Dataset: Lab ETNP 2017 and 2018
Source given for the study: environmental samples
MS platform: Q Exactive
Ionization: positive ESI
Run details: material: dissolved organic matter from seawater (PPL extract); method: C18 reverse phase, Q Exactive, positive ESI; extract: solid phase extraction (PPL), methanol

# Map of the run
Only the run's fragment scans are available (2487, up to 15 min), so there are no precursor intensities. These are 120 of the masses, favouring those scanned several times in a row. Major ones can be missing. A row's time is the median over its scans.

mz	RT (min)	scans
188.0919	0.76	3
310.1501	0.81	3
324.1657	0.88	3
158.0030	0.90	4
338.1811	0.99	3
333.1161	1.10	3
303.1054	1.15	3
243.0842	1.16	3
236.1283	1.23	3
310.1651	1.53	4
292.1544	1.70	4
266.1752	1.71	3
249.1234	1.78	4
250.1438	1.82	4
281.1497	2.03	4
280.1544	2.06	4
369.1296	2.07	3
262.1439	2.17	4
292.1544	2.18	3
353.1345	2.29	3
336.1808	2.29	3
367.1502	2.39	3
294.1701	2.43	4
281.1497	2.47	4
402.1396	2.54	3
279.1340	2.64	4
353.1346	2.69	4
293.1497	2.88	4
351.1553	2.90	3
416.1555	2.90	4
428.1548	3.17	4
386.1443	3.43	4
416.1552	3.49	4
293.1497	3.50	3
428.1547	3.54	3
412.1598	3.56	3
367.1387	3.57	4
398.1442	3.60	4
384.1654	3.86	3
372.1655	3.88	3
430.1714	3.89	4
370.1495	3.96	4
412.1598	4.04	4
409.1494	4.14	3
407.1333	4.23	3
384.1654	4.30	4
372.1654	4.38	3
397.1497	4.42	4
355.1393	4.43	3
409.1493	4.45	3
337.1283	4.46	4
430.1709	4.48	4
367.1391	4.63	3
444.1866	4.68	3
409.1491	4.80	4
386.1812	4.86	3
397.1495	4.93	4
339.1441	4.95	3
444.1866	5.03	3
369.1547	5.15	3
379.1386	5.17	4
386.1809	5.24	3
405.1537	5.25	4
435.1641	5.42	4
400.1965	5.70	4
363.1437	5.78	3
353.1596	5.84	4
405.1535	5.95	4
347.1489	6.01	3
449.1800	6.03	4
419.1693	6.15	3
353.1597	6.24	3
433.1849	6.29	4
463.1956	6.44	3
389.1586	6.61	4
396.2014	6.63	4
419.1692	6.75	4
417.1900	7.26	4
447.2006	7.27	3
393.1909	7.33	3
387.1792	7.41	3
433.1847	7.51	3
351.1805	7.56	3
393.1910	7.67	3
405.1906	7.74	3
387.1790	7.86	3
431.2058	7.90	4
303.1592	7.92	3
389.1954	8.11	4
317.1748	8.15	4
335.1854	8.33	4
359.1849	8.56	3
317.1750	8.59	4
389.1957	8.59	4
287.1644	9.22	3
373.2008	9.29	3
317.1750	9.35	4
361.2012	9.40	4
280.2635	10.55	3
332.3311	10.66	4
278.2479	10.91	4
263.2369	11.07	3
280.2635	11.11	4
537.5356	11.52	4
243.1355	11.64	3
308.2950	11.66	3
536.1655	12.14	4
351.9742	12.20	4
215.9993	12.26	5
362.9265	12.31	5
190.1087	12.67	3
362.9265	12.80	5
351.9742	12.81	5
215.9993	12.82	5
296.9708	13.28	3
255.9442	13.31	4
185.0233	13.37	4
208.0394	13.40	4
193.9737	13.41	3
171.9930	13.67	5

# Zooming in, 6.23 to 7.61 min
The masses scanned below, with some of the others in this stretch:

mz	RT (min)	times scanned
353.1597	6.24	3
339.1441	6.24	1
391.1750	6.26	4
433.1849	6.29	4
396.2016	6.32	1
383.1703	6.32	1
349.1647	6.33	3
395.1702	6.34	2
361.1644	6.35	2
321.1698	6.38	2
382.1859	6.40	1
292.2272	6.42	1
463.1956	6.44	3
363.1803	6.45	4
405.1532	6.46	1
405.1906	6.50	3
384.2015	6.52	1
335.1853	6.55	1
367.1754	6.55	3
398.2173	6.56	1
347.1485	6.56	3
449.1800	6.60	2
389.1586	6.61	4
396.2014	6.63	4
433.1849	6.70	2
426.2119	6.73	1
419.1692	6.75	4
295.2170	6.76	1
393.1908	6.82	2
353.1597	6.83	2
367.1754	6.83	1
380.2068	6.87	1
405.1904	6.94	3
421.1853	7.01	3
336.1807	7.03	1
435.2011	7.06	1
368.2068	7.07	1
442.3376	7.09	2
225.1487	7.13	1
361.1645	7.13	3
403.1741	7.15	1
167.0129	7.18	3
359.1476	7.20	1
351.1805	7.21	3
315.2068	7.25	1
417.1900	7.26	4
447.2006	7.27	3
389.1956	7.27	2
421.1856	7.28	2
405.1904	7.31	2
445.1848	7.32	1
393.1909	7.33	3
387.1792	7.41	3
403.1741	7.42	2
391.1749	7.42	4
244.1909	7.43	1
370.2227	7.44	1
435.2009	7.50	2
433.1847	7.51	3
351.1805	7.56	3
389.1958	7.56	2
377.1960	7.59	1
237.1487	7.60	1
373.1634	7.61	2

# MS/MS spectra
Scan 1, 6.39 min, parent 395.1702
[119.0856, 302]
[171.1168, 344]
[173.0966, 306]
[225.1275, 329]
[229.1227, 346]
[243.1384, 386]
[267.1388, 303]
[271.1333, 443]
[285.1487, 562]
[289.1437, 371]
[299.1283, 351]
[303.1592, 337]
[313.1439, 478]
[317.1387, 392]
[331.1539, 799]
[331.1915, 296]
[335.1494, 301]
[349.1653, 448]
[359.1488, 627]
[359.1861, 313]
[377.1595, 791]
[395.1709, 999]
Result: The ion is C20H27O8+.
Assigned peaks: 395.1709 precursor; 377.1595 C20H25O7+ (loss of H2O); 359.1488 C20H23O6+ (loss of 2 H2O); 349.1653 C19H25O6+ (loss of CH2O2); 335.1494 C18H23O6+ (loss of C2H4O2); 331.1539 C19H23O5+ (loss of CH2O2 + H2O); 317.1387 C18H21O5+ (loss of C2H6O3); 313.1439 C19H21O4+; 303.1592 C18H23O4+ (loss of C2H4O4); 299.1283 C18H19O4+; 289.1437 C17H21O4+ (loss of C3H6O4); 285.1487 C18H21O3+ (loss of C2H6O5); 271.1333 C17H19O3+ (loss of C3H8O5); 267.1388 C18H19O2+; 243.1384 C16H19O2+ (loss of C4H8O6); 229.1227 C15H17O2+ (loss of C5H10O6); 225.1275 C16H17O+ (loss of C4H10O7); 173.0966 C12H13O+; 171.1168 C13H15+; 119.0856 C9H11+

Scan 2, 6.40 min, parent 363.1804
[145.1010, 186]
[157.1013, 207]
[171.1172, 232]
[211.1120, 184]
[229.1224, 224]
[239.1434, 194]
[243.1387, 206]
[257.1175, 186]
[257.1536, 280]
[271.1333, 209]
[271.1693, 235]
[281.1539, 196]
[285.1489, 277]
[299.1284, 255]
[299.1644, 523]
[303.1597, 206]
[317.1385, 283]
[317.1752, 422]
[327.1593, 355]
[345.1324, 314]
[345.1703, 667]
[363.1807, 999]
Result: Ion C20H27O6+, likely [M+H]+ of C20H26O6; structure open.
Assigned peaks: 363.1807 precursor; 345.1703 C20H25O5+ (loss of H2O); 327.1593 C20H23O4+ (loss of 2 H2O); 317.1752 C19H25O4+ (loss of CH2O2); 317.1385 C18H21O5+ (loss of C2H6O); 303.1597 C18H23O4+ (loss of C2H4O2); 299.1644 C19H23O3+ (loss of CH2O2 + H2O); 299.1284 C18H19O4+; 285.1489 C18H21O3+ (loss of C2H6O3); 281.1539 C19H21O2+; 271.1693 C18H23O2+ (loss of C2H4O4); 271.1333 C17H19O3+ (loss of C3H8O3); 257.1536 C17H21O2+ (loss of C3H6O4); 257.1175 C16H17O3+ (loss of C4H10O3); 243.1387 C16H19O2+ (loss of C4H8O4); 239.1434 C17H19O+ (loss of C3H8O5); 229.1224 C15H17O2+ (loss of C5H10O4); 211.1120 C15H15O+ (loss of C5H12O5); 171.1172 C13H15+ (loss of C7H12O6); 157.1013 C12H13+; 145.1010 C11H13+

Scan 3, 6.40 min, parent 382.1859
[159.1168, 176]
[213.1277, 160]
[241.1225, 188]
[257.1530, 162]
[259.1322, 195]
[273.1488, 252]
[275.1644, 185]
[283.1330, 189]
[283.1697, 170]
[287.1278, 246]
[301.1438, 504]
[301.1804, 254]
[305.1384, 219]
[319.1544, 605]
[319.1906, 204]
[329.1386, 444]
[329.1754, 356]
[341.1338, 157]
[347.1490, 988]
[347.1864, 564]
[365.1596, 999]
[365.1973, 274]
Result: Ion C19H28NO7+, likely [M+NH4]+ of C19H24O7; structure open.
Assigned peaks: 365.1596 C19H25O7+ (loss of NH3); 347.1490 C19H23O6+ (loss of H2O + NH3); 329.1386 C19H21O5+ (loss of 2 H2O + NH3); 319.1544 C18H23O5+ (loss of CH5NO2); 305.1384 C17H21O5+ (loss of C2H7NO2); 301.1438 C18H21O4+; 287.1278 C17H19O4+; 283.1330 C18H19O3+; 275.1644 C17H23O3+ (loss of C2H5NO4); 273.1488 C17H21O3+ (loss of C2H7NO4); 259.1322 C16H19O3+ (loss of C3H9NO4); 257.1530 C17H21O2+ (loss of C2H7NO5); 241.1225 C16H17O2+; 213.1277 C15H17O+ (loss of C4H11NO6); 159.1168 C12H15+

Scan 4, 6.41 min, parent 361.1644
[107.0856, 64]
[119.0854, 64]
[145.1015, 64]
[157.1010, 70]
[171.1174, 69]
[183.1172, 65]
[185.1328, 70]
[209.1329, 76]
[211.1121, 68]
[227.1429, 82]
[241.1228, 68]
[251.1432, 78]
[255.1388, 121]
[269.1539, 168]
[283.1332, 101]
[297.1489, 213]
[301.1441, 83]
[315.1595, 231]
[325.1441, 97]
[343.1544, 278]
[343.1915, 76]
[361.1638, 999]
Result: The ion is C20H25O6+.
Assigned peaks: 361.1638 precursor; 343.1544 C20H23O5+ (loss of H2O); 325.1441 C20H21O4+ (loss of 2 H2O); 315.1595 C19H23O4+ (loss of CH2O2); 301.1441 C18H21O4+ (loss of C2H4O2); 297.1489 C19H21O3+ (loss of CH2O2 + H2O); 283.1332 C18H19O3+ (loss of C2H6O3); 269.1539 C18H21O2+ (loss of C2H4O4); 255.1388 C17H19O2+ (loss of C3H6O4); 251.1432 C18H19O+ (loss of C2H6O5); 241.1228 C16H17O2+ (loss of C4H8O4); 227.1429 C16H19O+ (loss of C4H6O5); 211.1121 C15H15O+ (loss of C5H10O5); 209.1329 C16H17+ (loss of C4H8O6); 185.1328 C14H17+ (loss of C6H8O6); 183.1172 C14H15+ (loss of C6H10O6); 171.1174 C13H15+ (loss of C7H10O6); 157.1010 C12H13+; 145.1015 C11H13+; 119.0854 C9H11+; 107.0856 C8H11+

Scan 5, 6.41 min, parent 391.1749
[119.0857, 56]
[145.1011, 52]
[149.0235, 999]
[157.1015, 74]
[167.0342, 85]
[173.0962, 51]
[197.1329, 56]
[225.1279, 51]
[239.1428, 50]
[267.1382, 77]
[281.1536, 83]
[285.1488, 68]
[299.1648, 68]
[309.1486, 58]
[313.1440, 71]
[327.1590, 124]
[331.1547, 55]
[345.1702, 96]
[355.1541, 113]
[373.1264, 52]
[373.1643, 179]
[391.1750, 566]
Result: The ion is C21H27O7+.
Assigned peaks: 391.1750 precursor; 373.1643 C21H25O6+ (loss of H2O); 355.1541 C21H23O5+ (loss of 2 H2O); 345.1702 C20H25O5+ (loss of CH2O2); 331.1547 C19H23O5+ (loss of C2H4O2); 327.1590 C20H23O4+ (loss of CH2O2 + H2O); 313.1440 C19H21O4+ (loss of C2H6O3); 309.1486 C20H21O3+; 299.1648 C19H23O3+ (loss of C2H4O4); 285.1488 C18H21O3+ (loss of C3H6O4); 281.1536 C19H21O2+ (loss of C2H6O5); 267.1382 C18H19O2+ (loss of C3H8O5); 239.1428 C17H19O+ (loss of C4H8O6); 225.1279 C16H17O+ (loss of C5H10O6); 197.1329 C15H17+ (loss of C6H10O7); 173.0962 C12H13O+; 167.0342 C8H7O4+; 157.1015 C12H13+; 149.0235 C8H5O3+; 145.1011 C11H13+; 119.0857 C9H11+

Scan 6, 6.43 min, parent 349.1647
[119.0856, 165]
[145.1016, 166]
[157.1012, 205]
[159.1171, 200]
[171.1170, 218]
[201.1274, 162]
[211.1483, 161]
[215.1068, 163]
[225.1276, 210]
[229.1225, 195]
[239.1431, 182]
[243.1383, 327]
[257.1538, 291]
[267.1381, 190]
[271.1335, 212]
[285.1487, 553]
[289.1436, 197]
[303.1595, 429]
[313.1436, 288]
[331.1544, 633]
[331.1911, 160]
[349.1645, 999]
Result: The ion is C19H25O6+.
Assigned peaks: 349.1645 precursor; 331.1544 C19H23O5+ (loss of H2O); 313.1436 C19H21O4+ (loss of 2 H2O); 303.1595 C18H23O4+ (loss of CH2O2); 289.1436 C17H21O4+ (loss of C2H4O2); 285.1487 C18H21O3+ (loss of CH2O2 + H2O); 271.1335 C17H19O3+ (loss of C2H6O3); 267.1381 C18H19O2+; 257.1538 C17H21O2+ (loss of C2H4O4); 243.1383 C16H19O2+ (loss of C3H6O4); 239.1431 C17H19O+ (loss of C2H6O5); 229.1225 C15H17O2+ (loss of C4H8O4); 225.1276 C16H17O+ (loss of C3H8O5); 215.1068 C14H15O2+ (loss of C5H10O4); 211.1483 C16H19+ (loss of C3H6O6); 201.1274 C14H17O+ (loss of C5H8O5); 171.1170 C13H15+ (loss of C6H10O6); 159.1171 C12H15+ (loss of C7H10O6); 157.1012 C12H13+ (loss of C7H12O6); 145.1016 C11H13+; 119.0856 C9H11+

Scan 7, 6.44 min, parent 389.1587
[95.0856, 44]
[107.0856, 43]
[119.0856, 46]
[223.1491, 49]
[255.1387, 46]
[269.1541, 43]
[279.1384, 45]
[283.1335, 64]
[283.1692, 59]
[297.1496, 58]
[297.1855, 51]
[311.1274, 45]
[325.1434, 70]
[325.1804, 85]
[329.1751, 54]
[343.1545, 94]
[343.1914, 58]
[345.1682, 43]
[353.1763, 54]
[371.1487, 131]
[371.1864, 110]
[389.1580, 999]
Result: The ion is C21H25O7+. Possibly formed in the source.
Assigned peaks: 389.1580 precursor; 371.1487 C21H23O6+ (loss of H2O); 343.1545 C20H23O5+ (loss of CH2O2); 325.1434 C20H21O4+ (loss of CH2O2 + H2O); 311.1274 C19H19O4+ (loss of C2H6O3); 297.1496 C19H21O3+ (loss of C2H4O4); 283.1692 C19H23O2+ (loss of C2H2O5); 283.1335 C18H19O3+ (loss of C3H6O4); 279.1384 C19H19O2+ (loss of C2H6O5); 269.1541 C18H21O2+ (loss of C3H4O5); 255.1387 C17H19O2+ (loss of C4H6O5); 223.1491 C17H19+ (loss of C4H6O7); 119.0856 C9H11+; 107.0856 C8H11+; 95.0856 C7H11+

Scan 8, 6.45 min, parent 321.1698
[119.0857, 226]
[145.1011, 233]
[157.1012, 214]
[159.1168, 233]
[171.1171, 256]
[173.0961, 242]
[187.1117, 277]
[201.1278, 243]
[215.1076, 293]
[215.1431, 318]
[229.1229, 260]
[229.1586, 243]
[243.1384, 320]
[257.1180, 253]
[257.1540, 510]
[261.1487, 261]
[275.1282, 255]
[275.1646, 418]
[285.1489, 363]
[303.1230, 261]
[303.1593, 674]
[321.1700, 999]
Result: The ion is C18H25O5+.
Assigned peaks: 321.1700 precursor; 303.1593 C18H23O4+ (loss of H2O); 285.1489 C18H21O3+ (loss of 2 H2O); 275.1646 C17H23O3+ (loss of CH2O2); 275.1282 C16H19O4+ (loss of C2H6O); 261.1487 C16H21O3+ (loss of C2H4O2); 257.1540 C17H21O2+ (loss of CH2O2 + H2O); 257.1180 C16H17O3+; 243.1384 C16H19O2+ (loss of C2H6O3); 229.1586 C16H21O+ (loss of C2H4O4); 229.1229 C15H17O2+ (loss of C3H8O3); 215.1431 C15H19O+ (loss of C3H6O4); 215.1076 C14H15O2+ (loss of C4H10O3); 201.1278 C14H17O+ (loss of C4H8O4); 187.1117 C13H15O+ (loss of C5H10O4); 173.0961 C12H13O+ (loss of C6H12O4); 171.1171 C13H15+ (loss of C5H10O5); 159.1168 C12H15+ (loss of C6H10O5); 157.1012 C12H13+ (loss of C6H12O5); 145.1011 C11H13+ (loss of C7H12O5); 119.0857 C9H11+

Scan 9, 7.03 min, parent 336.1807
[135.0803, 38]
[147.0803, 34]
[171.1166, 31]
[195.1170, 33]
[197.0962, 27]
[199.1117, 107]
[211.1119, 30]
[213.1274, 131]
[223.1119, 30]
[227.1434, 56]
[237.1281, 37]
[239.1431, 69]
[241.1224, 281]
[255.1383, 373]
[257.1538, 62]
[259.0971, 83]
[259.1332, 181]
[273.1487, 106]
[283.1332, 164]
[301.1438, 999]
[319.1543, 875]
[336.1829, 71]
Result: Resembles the [M+NH4]+ spectrum of 11a-Hydroxy-4,4,9-trimethyl-9-vinyl-1,2,3,4,9,10,11,11a-octahydrodibenzo[c,e]oxepine-5,7-dione (C=CC1(C)C=C2C(=O)OC(=O)C3=C(CCCC3(C)C)C2(O)CC1, m/z 334.2013); the precursor differs by +O -CH2. So [M+NH4]+ of C18H22O5. The scaffold is a hypothesis.
Assigned peaks: 336.1829 precursor; 319.1543 C18H23O5+ (loss of NH3); 301.1438 C18H21O4+ (loss of H2O + NH3); 283.1332 C18H19O3+ (loss of 2 H2O + NH3); 273.1487 C17H21O3+ (loss of CH5NO2); 257.1538 C17H21O2+ (loss of CH5NO3); 255.1383 C17H19O2+; 241.1224 C16H17O2+; 239.1431 C17H19O+; 237.1281 C17H17O+; 227.1434 C16H19O+ (loss of C2H7NO4); 211.1119 C15H15O+; 199.1117 C14H15O+ (loss of C4H11NO4); 195.1170 C15H15+; 147.0803 C10H11O+ (loss of C8H15NO4)

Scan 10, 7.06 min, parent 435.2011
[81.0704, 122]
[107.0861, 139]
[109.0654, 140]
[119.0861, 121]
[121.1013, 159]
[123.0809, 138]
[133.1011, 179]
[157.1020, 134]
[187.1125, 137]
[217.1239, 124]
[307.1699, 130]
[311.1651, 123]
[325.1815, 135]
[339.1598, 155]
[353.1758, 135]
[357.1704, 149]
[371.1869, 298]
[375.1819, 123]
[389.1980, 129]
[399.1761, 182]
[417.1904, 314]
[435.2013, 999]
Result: Ion C23H31O8+, likely [M+H]+ of C23H30O8; structure open.
Assigned peaks: 435.2013 precursor; 417.1904 C23H29O7+ (loss of H2O); 357.1704 C21H25O5+ (loss of C2H6O3); 353.1758 C22H25O4+; 339.1598 C21H23O4+; 311.1651 C20H23O3+ (loss of C3H8O5); 307.1699 C21H23O2+; 187.1125 C13H15O+; 157.1020 C12H13+; 133.1011 C10H13+; 123.0809 C8H11O+; 121.1013 C9H13+; 119.0861 C9H11+; 109.0654 C7H9O+; 107.0861 C8H11+; 81.0704 C6H9+

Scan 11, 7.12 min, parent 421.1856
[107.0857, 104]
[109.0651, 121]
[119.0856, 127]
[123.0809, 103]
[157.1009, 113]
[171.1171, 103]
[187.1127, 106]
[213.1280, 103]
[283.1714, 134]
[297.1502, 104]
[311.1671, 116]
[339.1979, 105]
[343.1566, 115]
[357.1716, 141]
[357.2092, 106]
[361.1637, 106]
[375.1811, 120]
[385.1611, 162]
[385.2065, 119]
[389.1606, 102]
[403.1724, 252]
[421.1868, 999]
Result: Ion C22H29O8+, likely [M+H]+ of C22H28O8; structure open.

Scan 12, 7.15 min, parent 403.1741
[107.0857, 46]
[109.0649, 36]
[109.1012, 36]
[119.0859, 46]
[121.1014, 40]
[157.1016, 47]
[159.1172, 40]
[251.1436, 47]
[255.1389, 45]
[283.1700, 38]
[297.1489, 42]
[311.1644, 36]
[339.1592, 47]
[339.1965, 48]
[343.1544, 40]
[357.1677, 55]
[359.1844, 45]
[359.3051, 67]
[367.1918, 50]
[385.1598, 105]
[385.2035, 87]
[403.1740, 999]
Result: Tentative composition C22H27O7+. This scan alone may not settle the call.
Assigned peaks: 403.1740 precursor; 343.1544 C20H23O5+ (loss of C2H4O2); 339.1592 C21H23O4+ (loss of CH2O2 + H2O); 311.1644 C20H23O3+ (loss of C2H4O4); 297.1489 C19H21O3+ (loss of C3H6O4); 283.1700 C19H23O2+ (loss of C3H4O5); 255.1389 C17H19O2+ (loss of C5H8O5); 251.1436 C18H19O+ (loss of C4H8O6); 159.1172 C12H15+; 157.1016 C12H13+; 121.1014 C9H13+; 119.0859 C9H11+; 109.1012 C8H13+; 109.0649 C7H9O+; 107.0857 C8H11+

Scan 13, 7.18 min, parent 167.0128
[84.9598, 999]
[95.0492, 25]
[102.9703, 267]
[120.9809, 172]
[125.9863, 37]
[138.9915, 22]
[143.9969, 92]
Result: Reads as inorganic or metal-containing ion.

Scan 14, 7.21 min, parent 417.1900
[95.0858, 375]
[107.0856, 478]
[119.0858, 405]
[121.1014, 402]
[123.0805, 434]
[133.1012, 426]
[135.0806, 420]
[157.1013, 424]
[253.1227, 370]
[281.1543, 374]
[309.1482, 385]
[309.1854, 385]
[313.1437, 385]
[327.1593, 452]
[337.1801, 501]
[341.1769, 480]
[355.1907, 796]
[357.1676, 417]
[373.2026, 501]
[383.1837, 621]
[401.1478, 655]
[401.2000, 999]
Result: Ion C23H29O7+, likely [M+H]+ of C23H28O7; structure open. This scan alone may not settle the call.
Assigned peaks: 355.1907 C22H27O4+ (loss of CH2O3); 337.1801 C22H25O3+ (loss of CH4O4); 327.1593 C20H23O4+ (loss of C3H6O3); 313.1437 C19H21O4+ (loss of C4H8O3); 309.1854 C21H25O2+ (loss of C2H4O5); 309.1482 C20H21O3+ (loss of C3H8O4); 281.1543 C19H21O2+ (loss of C4H8O5); 253.1227 C17H17O2+ (loss of C6H12O5); 157.1013 C12H13+; 135.0806 C9H11O+; 133.1012 C10H13+; 123.0805 C8H11O+; 121.1014 C9H13+; 119.0858 C9H11+; 107.0856 C8H11+; 95.0858 C7H11+

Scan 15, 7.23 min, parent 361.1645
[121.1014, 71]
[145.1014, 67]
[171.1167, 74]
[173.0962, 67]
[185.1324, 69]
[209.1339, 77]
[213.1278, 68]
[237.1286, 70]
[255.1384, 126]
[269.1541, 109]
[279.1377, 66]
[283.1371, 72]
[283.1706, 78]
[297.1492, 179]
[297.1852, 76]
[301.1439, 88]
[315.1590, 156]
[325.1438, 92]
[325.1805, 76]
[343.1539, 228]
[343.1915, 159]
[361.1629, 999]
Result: Ion C20H25O6+, likely [M+H]+ of C20H24O6; structure open.
Assigned peaks: 361.1629 precursor; 343.1539 C20H23O5+ (loss of H2O); 325.1438 C20H21O4+ (loss of 2 H2O); 315.1590 C19H23O4+ (loss of CH2O2); 301.1439 C18H21O4+ (loss of C2H4O2); 297.1492 C19H21O3+ (loss of CH2O2 + H2O); 279.1377 C19H19O2+; 269.1541 C18H21O2+ (loss of C2H4O4); 255.1384 C17H19O2+ (loss of C3H6O4); 237.1286 C17H17O+ (loss of C3H8O5); 213.1278 C15H17O+ (loss of C5H8O5); 185.1324 C14H17+ (loss of C6H8O6); 173.0962 C12H13O+ (loss of C8H12O5); 171.1167 C13H15+ (loss of C7H10O6); 145.1014 C11H13+; 121.1014 C9H13+

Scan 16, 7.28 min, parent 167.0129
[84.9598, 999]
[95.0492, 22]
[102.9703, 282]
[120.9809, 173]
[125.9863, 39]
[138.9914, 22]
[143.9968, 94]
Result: Reads as inorganic or metal-containing ion.

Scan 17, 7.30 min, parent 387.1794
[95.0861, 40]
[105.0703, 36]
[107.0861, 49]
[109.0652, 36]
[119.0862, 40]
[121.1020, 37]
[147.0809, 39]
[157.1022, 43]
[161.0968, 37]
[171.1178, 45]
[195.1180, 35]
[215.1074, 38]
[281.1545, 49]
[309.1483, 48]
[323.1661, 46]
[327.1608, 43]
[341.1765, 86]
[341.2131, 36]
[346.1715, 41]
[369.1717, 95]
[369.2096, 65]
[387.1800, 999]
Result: The ion is C22H27O6+. This scan alone may not settle the call.
Assigned peaks: 387.1800 precursor; 309.1483 C20H21O3+ (loss of C2H6O3); 281.1545 C19H21O2+ (loss of C3H6O4); 215.1074 C14H15O2+ (loss of C8H12O4); 195.1180 C15H15+ (loss of C7H12O6); 171.1178 C13H15+; 161.0968 C11H13O+; 157.1022 C12H13+; 147.0809 C10H11O+; 121.1020 C9H13+; 119.0862 C9H11+; 109.0652 C7H9O+; 107.0861 C8H11+; 105.0703 C8H9+; 95.0861 C7H11+

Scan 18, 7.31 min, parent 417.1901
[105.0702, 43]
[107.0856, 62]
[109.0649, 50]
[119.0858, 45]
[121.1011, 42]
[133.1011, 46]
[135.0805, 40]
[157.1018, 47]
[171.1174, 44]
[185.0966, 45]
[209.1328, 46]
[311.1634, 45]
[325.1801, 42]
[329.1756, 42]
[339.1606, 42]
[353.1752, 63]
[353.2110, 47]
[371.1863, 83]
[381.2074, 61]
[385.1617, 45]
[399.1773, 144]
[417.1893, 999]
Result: The ion is C23H29O7+. This scan alone may not settle the call.
Assigned peaks: 417.1893 precursor; 371.1863 C22H27O5+ (loss of CH2O2); 353.1752 C22H25O4+ (loss of CH2O2 + H2O); 329.1756 C20H25O4+ (loss of C3H4O3); 325.1801 C21H25O3+ (loss of C2H4O4); 209.1328 C16H17+; 185.0966 C13H13O+; 171.1174 C13H15+; 157.1018 C12H13+; 135.0805 C9H11O+; 133.1011 C10H13+; 121.1011 C9H13+; 119.0858 C9H11+; 109.0649 C7H9O+; 107.0856 C8H11+; 105.0702 C8H9+

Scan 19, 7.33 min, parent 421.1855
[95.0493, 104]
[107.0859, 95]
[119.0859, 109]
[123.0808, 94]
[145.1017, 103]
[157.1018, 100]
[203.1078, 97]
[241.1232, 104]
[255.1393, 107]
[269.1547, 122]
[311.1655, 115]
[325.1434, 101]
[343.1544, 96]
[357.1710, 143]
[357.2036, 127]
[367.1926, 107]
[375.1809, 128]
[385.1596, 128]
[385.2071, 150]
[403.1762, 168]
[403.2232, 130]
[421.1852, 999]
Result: Ion C22H29O8+, likely [M+H]+ of C22H28O8; structure open.
Assigned peaks: 421.1852 precursor; 403.1762 C22H27O7+ (loss of H2O); 375.1809 C21H27O6+ (loss of CH2O2); 357.1710 C21H25O5+ (loss of CH2O2 + H2O); 343.1544 C20H23O5+ (loss of C2H6O3); 325.1434 C20H21O4+; 311.1655 C20H23O3+ (loss of C2H6O5); 269.1547 C18H21O2+ (loss of C4H8O6); 241.1232 C16H17O2+ (loss of C6H12O6); 203.1078 C13H15O2+; 157.1018 C12H13+; 145.1017 C11H13+; 123.0808 C8H11O+; 119.0859 C9H11+; 107.0859 C8H11+; 95.0493 C6H7O+

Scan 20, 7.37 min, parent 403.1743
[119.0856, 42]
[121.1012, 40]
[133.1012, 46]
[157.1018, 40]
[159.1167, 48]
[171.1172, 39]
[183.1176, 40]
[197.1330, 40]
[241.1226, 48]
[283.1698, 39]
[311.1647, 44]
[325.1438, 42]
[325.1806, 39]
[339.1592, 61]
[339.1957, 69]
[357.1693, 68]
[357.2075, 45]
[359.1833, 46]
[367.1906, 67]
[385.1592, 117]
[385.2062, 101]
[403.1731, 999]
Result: Tentative composition C22H27O7+. This scan alone may not settle the call.
Assigned peaks: 403.1731 precursor; 357.1693 C21H25O5+ (loss of CH2O2); 339.1592 C21H23O4+ (loss of CH2O2 + H2O); 325.1806 C21H25O3+ (loss of CH2O4); 325.1438 C20H21O4+ (loss of C2H6O3); 311.1647 C20H23O3+ (loss of C2H4O4); 283.1698 C19H23O2+ (loss of C3H4O5); 241.1226 C16H17O2+ (loss of C6H10O5); 197.1330 C15H17+; 183.1176 C14H15+; 171.1172 C13H15+; 159.1167 C12H15+; 157.1018 C12H13+; 133.1012 C10H13+; 121.1012 C9H13+; 119.0856 C9H11+

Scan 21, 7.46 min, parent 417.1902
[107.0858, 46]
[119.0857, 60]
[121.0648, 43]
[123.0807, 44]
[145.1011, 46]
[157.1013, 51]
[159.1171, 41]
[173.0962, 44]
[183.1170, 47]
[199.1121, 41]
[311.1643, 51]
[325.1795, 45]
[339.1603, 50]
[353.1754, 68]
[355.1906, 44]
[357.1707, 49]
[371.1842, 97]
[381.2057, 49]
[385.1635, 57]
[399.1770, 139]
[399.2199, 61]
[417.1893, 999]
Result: The ion is C23H29O7+. This scan alone may not settle the call.
Assigned peaks: 417.1893 precursor; 357.1707 C21H25O5+ (loss of C2H4O2); 355.1906 C22H27O4+ (loss of CH2O3); 353.1754 C22H25O4+ (loss of CH2O2 + H2O); 339.1603 C21H23O4+ (loss of C2H6O3); 325.1795 C21H25O3+ (loss of C2H4O4); 311.1643 C20H23O3+ (loss of C3H6O4); 199.1121 C14H15O+; 183.1170 C14H15+; 173.0962 C12H13O+; 159.1171 C12H15+; 157.1013 C12H13+; 145.1011 C11H13+; 123.0807 C8H11O+; 121.0648 C8H9O+; 119.0857 C9H11+; 107.0858 C8H11+

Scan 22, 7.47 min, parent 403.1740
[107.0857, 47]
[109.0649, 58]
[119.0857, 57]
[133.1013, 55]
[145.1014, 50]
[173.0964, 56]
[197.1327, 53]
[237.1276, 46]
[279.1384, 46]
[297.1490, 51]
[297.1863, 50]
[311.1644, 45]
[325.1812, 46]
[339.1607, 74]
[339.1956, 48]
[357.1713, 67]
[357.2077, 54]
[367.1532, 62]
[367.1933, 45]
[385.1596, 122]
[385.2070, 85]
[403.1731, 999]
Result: Tentative composition C22H27O7+. Another ion of the same compound would help confirm this.
Assigned peaks: 403.1731 precursor; 311.1644 C20H23O3+ (loss of C2H4O4); 297.1490 C19H21O3+ (loss of C3H6O4); 279.1384 C19H19O2+ (loss of C3H8O5); 237.1276 C17H17O+ (loss of C5H10O6); 197.1327 C15H17+; 173.0964 C12H13O+; 145.1014 C11H13+; 133.1013 C10H13+; 119.0857 C9H11+; 109.0649 C7H9O+; 107.0857 C8H11+

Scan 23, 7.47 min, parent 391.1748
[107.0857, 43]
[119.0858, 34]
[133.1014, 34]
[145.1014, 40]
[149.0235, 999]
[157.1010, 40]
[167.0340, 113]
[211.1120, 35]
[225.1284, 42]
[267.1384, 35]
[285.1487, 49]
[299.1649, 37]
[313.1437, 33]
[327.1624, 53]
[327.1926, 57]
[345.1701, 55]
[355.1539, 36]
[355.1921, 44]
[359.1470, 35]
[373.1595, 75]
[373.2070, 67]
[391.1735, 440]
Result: Ion C21H27O7+, likely [M+H]+ of C21H26O7; structure open.
Assigned peaks: 391.1735 precursor; 345.1701 C20H25O5+ (loss of CH2O2); 285.1487 C18H21O3+ (loss of C3H6O4); 225.1284 C16H17O+ (loss of C5H10O6); 167.0340 C8H7O4+; 149.0235 C8H5O3+; 145.1014 C11H13+; 107.0857 C8H11+

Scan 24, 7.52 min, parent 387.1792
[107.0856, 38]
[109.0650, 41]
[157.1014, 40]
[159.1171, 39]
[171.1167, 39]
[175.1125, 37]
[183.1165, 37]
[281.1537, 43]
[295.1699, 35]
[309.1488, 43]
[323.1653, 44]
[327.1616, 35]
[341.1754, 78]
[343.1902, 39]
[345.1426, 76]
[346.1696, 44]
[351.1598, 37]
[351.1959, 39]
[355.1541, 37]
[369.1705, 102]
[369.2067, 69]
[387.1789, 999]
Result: Tentative composition C22H27O6+. This scan alone may not settle the call.
Assigned peaks: 387.1789 precursor; 369.1705 C22H25O5+ (loss of H2O); 355.1541 C21H23O5+ (loss of CH4O); 351.1598 C22H23O4+ (loss of 2 H2O); 343.1902 C21H27O4+ (loss of CO2); 341.1754 C21H25O4+ (loss of CH2O2); 323.1653 C21H23O3+ (loss of CH2O2 + H2O); 309.1488 C20H21O3+ (loss of C2H6O3); 295.1699 C20H23O2+ (loss of C2H4O4); 281.1537 C19H21O2+ (loss of C3H6O4); 183.1165 C14H15+; 175.1125 C12H15O+; 171.1167 C13H15+; 159.1171 C12H15+; 157.1014 C12H13+; 109.0650 C7H9O+; 107.0856 C8H11+

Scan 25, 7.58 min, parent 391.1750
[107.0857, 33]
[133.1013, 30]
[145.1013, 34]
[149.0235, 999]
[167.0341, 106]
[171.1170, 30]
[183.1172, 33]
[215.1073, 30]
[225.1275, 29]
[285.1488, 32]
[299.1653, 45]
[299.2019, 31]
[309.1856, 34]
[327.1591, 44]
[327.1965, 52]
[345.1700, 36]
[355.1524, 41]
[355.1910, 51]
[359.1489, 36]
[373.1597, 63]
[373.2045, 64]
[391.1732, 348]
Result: Ion C21H27O7+, likely [M+H]+ of C21H26O7; structure open.
Assigned peaks: 391.1732 precursor; 327.1591 C20H23O4+ (loss of CH2O2 + H2O); 299.1653 C19H23O3+ (loss of C2H4O4); 167.0341 C8H7O4+; 149.0235 C8H5O3+

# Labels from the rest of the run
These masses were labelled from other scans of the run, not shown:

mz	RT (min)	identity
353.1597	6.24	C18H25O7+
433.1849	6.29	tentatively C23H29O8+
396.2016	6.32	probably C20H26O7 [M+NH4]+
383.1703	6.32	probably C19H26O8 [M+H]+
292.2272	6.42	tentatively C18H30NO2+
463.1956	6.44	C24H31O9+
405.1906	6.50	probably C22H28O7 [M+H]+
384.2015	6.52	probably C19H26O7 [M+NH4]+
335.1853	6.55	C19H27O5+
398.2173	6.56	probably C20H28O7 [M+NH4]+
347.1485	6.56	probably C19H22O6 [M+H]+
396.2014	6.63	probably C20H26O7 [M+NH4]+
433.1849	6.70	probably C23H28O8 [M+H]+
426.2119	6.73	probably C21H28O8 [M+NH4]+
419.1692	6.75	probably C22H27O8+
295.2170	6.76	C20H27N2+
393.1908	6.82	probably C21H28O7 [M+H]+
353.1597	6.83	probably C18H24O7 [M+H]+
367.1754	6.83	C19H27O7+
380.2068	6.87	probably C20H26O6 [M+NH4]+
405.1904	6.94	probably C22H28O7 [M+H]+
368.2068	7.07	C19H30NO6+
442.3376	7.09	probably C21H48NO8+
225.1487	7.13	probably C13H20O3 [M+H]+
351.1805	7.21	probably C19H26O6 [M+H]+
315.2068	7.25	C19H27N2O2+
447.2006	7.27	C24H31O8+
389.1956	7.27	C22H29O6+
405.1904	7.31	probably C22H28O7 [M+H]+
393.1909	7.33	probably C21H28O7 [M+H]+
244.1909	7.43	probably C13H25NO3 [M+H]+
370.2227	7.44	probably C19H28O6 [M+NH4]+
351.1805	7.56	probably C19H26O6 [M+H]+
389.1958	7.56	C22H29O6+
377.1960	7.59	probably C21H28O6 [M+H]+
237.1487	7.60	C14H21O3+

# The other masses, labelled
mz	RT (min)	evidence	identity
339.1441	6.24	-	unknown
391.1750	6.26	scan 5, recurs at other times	C21H27O7+ (perhaps background, or a peak's tail)
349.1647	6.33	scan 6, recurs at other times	C19H25O6+ (perhaps background, or a peak's tail)
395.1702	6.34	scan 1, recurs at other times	C20H27O8+ (perhaps background, or a peak's tail)
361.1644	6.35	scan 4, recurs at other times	C20H25O6+ (perhaps background, or a peak's tail)
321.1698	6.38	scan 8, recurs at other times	C18H25O5+ (perhaps background, or a peak's tail)
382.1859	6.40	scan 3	probably C19H24O7 [M+NH4]+
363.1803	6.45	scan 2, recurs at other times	probably C20H26O6 [M+H]+ (perhaps background, or a peak's tail)
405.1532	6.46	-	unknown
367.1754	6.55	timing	probably [M+H]+ of the molecule that gives 384.2015 (C19H26O7)
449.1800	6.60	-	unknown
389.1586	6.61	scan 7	probably C21H25O7+
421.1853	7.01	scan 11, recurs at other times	probably C22H28O8 [M+H]+ (perhaps background, or a peak's tail)
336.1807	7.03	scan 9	probably C18H22O5 [M+NH4]+
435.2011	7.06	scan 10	probably C23H30O8 [M+H]+
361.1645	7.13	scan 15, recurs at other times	probably C20H24O6 [M+H]+ (perhaps background, or a peak's tail)
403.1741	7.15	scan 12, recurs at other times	tentatively C22H27O7+ (perhaps background, or a peak's tail)
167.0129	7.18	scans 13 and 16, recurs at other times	probably an inorganic or metal-containing ion (perhaps background, or a peak's tail)
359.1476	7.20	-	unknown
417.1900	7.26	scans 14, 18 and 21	probably C23H28O7 [M+H]+
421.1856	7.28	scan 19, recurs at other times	probably C22H28O8 [M+H]+ (perhaps background, or a peak's tail)
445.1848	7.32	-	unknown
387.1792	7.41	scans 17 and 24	probably C22H27O6+
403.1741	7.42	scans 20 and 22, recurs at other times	tentatively C22H27O7+ (perhaps background, or a peak's tail)
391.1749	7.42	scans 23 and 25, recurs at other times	probably C21H26O7 [M+H]+ (perhaps background, or a peak's tail)
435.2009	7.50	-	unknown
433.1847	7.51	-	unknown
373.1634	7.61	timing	probably [M+Na]+ of the molecule that gives 351.1805 (C19H26O6)

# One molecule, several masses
- At 6.52 min, 2 masses probably come from one molecule, C19H26O7: 384.2015 [M+NH4]+ and 367.1754 [M+H]+.
- At 7.56 min, 2 masses probably come from one molecule, C19H26O6: 351.1805 [M+H]+ and 373.1634 [M+Na]+.